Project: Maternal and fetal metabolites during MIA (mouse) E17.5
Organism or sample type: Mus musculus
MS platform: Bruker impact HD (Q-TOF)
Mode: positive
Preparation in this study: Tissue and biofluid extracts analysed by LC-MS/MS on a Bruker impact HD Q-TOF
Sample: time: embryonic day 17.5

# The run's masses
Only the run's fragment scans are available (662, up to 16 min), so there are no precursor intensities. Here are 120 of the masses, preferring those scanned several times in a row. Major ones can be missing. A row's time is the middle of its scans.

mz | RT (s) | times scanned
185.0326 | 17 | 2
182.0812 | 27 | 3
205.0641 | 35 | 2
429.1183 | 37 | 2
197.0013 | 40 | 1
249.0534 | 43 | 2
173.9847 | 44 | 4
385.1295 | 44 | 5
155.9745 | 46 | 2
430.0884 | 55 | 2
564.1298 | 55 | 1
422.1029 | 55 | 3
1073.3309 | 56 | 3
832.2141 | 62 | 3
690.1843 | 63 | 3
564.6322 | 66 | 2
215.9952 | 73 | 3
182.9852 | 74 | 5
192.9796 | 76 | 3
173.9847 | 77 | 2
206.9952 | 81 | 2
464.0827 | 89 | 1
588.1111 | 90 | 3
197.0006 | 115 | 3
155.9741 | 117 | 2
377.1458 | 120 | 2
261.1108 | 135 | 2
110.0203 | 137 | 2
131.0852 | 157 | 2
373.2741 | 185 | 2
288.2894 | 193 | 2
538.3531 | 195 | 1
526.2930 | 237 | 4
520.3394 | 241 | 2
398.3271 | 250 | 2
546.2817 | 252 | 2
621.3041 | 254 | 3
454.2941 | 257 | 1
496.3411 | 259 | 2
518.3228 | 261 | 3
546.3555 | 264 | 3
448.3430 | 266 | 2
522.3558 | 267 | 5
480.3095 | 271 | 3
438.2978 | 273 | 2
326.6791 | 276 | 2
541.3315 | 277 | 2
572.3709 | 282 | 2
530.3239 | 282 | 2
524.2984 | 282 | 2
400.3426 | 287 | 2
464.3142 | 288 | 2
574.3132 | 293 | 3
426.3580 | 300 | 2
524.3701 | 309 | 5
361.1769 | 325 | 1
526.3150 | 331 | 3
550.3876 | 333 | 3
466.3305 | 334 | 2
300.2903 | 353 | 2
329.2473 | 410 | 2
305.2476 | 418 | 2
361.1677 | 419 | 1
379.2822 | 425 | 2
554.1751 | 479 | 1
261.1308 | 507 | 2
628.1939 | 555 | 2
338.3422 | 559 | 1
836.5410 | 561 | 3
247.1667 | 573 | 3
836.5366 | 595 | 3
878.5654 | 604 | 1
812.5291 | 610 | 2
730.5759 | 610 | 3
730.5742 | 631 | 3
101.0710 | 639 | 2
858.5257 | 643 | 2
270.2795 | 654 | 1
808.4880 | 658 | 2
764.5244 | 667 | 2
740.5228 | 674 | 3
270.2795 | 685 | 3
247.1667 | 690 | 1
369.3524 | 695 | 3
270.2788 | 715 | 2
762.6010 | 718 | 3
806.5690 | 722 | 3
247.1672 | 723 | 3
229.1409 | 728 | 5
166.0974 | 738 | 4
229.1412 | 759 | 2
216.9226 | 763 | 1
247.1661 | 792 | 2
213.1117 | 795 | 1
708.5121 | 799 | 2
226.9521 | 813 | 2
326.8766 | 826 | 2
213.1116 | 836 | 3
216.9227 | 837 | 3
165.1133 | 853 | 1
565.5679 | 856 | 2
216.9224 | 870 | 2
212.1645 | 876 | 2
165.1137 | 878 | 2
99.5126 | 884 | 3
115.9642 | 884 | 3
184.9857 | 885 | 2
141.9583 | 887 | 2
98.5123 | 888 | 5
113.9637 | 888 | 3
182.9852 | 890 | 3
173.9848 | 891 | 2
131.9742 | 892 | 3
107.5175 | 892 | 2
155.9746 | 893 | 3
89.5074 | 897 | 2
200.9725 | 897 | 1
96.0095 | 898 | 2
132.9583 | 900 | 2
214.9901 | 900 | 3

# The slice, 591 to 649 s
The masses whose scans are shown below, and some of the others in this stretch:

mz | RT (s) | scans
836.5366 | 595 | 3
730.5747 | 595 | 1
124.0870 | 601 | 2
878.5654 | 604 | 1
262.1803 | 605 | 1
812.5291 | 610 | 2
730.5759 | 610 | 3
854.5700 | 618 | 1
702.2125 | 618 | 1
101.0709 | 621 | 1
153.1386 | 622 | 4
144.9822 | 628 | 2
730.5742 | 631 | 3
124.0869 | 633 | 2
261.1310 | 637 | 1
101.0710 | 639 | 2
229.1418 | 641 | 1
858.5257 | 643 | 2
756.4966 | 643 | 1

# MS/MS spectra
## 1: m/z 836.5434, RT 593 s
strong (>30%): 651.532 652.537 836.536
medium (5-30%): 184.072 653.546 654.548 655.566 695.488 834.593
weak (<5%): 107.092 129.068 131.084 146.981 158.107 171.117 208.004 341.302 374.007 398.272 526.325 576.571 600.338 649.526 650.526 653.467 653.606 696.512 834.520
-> Ion formula C46H79NO10P+; adduct and structure open.

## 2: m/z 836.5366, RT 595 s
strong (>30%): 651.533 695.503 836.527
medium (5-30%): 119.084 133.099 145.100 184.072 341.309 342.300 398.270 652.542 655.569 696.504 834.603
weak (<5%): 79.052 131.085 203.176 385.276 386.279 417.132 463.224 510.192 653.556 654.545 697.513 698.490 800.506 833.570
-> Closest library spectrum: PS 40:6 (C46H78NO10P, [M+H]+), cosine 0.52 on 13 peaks; too weak to name it.

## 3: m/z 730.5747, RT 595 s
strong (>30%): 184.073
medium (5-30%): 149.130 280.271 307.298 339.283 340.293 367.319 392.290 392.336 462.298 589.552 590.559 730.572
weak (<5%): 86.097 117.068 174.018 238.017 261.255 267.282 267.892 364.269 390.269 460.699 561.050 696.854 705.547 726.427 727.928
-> Tentative composition C41H81NO7P+. Class: Glycerophospholipids.
Peaks: m/z 86.097 C5H12N+; m/z 184.073 C5H15NO4P+; m/z 307.298 C21H39O+; m/z 367.319 C23H43O3+; m/z 392.290 C20H43NO4P+; m/z 462.298 C23H45NO6P+; m/z 589.552 C39H73O3+; m/z 590.559 C35H77NO3P+; m/z 730.572 C41H81NO7P+ precursor

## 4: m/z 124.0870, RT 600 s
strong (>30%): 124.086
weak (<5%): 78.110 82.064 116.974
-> Ion C6H10N3+, likely [M+H]+ of C6H9N3; structure open.

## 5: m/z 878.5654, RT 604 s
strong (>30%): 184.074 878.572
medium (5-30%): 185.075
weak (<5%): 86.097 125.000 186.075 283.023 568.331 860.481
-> Lipid: PC 44:12 (C52H80NO8P, [M+H]+).
Peaks: m/z 184.074 C5H15NO4P+; m/z 878.572 C52H81NO8P+ precursor

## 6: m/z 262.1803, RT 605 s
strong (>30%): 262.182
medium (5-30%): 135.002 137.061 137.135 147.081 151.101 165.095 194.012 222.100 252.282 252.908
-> Tentative composition C16H24NO2+.

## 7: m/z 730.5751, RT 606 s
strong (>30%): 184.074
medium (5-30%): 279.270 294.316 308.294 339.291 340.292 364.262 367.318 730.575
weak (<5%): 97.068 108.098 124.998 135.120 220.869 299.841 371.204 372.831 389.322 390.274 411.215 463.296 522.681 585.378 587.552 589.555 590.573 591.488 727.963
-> Tentative composition C41H81NO7P+. Class: Glycerophospholipids.
Peaks: m/z 184.074 C5H15NO4P+; m/z 279.270 C19H35O+; m/z 294.316 C20H40N+; m/z 308.294 C20H38NO+; m/z 339.291 C21H39O3+; m/z 367.318 C23H43O3+; m/z 589.555 C39H73O3+; m/z 730.575 C41H81NO7P+ precursor

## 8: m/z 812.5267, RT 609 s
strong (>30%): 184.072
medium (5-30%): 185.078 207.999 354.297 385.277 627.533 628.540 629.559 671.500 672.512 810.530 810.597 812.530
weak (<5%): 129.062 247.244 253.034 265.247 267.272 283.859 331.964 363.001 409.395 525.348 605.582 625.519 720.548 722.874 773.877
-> Tentative composition C47H75NO8P+. Class: Glycerophospholipids.
Peaks: m/z 184.072 C5H15NO4P+; m/z 247.244 C18H31+; m/z 525.348 C33H50O3P+; m/z 627.533 C41H71O4+; m/z 672.512 C41H71NO4P+; m/z 812.530 C47H75NO8P+ precursor

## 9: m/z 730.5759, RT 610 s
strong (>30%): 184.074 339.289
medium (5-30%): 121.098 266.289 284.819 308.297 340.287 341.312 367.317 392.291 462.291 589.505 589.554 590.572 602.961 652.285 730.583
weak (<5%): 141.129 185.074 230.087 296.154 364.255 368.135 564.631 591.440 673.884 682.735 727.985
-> Tentative composition C41H81NO7P+. Class: Glycerophospholipids.
Peaks: m/z 141.129 C9H17O+; m/z 308.297 C20H38NO+; m/z 339.289 C21H39O3+; m/z 340.287 C20H38NO3+; m/z 589.554 C39H73O3+; m/z 730.583 C41H81NO7P+ precursor

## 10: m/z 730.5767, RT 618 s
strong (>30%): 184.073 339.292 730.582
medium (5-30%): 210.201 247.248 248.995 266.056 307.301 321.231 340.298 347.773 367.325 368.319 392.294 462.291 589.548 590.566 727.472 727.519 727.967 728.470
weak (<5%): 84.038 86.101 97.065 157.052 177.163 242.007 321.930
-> Tentative composition C41H81NO7P+. Class: Glycerophospholipids.
Peaks: m/z 97.065 C6H9O+; m/z 177.163 C13H21+; m/z 184.073 C5H15NO4P+; m/z 307.301 C21H39O+; m/z 590.566 C35H77NO3P+; m/z 730.582 C41H81NO7P+ precursor

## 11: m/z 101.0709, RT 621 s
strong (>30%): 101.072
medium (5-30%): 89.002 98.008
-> Tentative composition C4H9N2O+. A better scan would help confirm this.

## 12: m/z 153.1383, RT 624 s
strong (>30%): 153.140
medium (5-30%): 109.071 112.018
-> Tentative composition C9H17N2+. A better scan would help confirm this.

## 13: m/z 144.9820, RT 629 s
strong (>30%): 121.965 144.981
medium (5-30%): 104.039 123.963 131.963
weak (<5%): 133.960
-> Reads as inorganic or metal-containing ion.

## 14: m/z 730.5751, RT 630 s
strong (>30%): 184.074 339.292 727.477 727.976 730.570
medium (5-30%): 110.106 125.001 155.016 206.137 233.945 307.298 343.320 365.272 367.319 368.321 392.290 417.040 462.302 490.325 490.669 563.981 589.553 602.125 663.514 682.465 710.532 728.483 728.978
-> Tentative composition C41H81NO7P+. Class: Glycerophospholipids.
Peaks: m/z 125.001 C2H6O4P+; m/z 184.074 C5H15NO4P+; m/z 206.137 C9H20NO4+; m/z 307.298 C21H39O+; m/z 343.320 C21H43O3+; m/z 367.319 C23H43O3+; m/z 392.290 C20H43NO4P+; m/z 462.302 C23H45NO6P+; m/z 589.553 C39H73O3+; m/z 663.514 C40H72O5P+; m/z 730.570 C41H81NO7P+ precursor

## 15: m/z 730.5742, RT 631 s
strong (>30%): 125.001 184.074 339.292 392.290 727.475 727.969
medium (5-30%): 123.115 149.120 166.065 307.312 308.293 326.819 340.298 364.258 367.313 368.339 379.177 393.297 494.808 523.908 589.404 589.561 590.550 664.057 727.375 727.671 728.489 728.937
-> Tentative composition C41H81NO7P+. Class: Glycerophospholipids.
Peaks: m/z 125.001 C2H6O4P+; m/z 166.065 C12H8N+; m/z 184.074 C5H15NO4P+; m/z 308.293 C20H38NO+; m/z 392.290 C20H43NO4P+; m/z 393.297 C24H41O4+; m/z 590.550 C38H72NO3+

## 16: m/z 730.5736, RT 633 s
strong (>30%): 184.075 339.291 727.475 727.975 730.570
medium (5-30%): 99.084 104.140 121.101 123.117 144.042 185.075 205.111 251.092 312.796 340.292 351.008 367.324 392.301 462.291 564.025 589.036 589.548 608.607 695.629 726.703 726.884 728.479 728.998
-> Tentative composition C41H81NO7P+. Class: Glycerophospholipids.
Peaks: m/z 121.101 C9H13+; m/z 123.117 C9H15+; m/z 144.042 C2H11NO4P+; m/z 184.075 C12H10NO+; m/z 339.291 C21H39O3+; m/z 730.570 C41H81NO7P+ precursor

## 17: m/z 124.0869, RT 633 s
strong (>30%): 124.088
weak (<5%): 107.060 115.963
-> Ion C6H10N3+, likely [M+H]+ of C6H9N3; structure open.

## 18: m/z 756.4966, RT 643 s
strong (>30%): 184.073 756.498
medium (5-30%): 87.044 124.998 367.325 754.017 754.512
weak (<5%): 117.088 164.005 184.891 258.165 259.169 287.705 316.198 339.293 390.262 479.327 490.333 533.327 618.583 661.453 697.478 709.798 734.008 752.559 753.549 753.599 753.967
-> A weak lead: LPC 36:10, C44H70NO7P, [M+H]+.
Peaks: m/z 87.044 C4H7O2+; m/z 184.073 C5H15NO4P+; m/z 756.498 C44H71NO7P+ precursor

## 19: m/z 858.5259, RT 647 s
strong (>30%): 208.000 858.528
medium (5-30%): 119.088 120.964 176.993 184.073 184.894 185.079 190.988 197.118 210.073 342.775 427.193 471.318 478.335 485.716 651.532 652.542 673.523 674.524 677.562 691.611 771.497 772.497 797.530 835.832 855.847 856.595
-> A weak lead: PS 40:6, C46H78NO10P, [M+Na]+.
Peaks: m/z 176.993 C3H7NaO5P+; m/z 190.988 C7H5NaO3P+; m/z 197.118 C11H17O3+; m/z 210.073 C8H13NNaO4+; m/z 858.528 C46H78NNaO10P+ precursor

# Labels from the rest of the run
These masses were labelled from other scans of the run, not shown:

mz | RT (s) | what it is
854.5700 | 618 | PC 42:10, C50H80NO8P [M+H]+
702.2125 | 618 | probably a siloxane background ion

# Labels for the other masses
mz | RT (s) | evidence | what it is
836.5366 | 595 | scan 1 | probably C46H79NO10P+
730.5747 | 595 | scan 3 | tentatively C41H81NO7P+
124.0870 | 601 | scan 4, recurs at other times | probably C6H9N3 [M+H]+ (perhaps background, or a peak's tail)
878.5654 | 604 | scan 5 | PC 44:12, C52H80NO8P [M+H]+
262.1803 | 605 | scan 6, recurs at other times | tentatively C16H24NO2+ (perhaps background, or a peak's tail)
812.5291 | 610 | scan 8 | tentatively C47H75NO8P+
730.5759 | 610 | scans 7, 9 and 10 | tentatively C41H81NO7P+
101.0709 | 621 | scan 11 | tentatively C4H9N2O+
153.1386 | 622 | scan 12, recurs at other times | tentatively C9H17N2+ (perhaps background, or a peak's tail)
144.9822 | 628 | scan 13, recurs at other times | probably an inorganic or metal-containing ion (perhaps background, or a peak's tail)
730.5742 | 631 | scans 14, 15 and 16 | tentatively C41H81NO7P+
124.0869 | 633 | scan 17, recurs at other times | probably C6H9N3 [M+H]+ (perhaps background, or a peak's tail)
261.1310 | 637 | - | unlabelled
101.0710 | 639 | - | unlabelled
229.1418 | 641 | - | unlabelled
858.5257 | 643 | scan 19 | tentatively PS 40:6, C46H78NO10P [M+Na]+
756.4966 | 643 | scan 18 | tentatively LPC 36:10, C44H70NO7P [M+H]+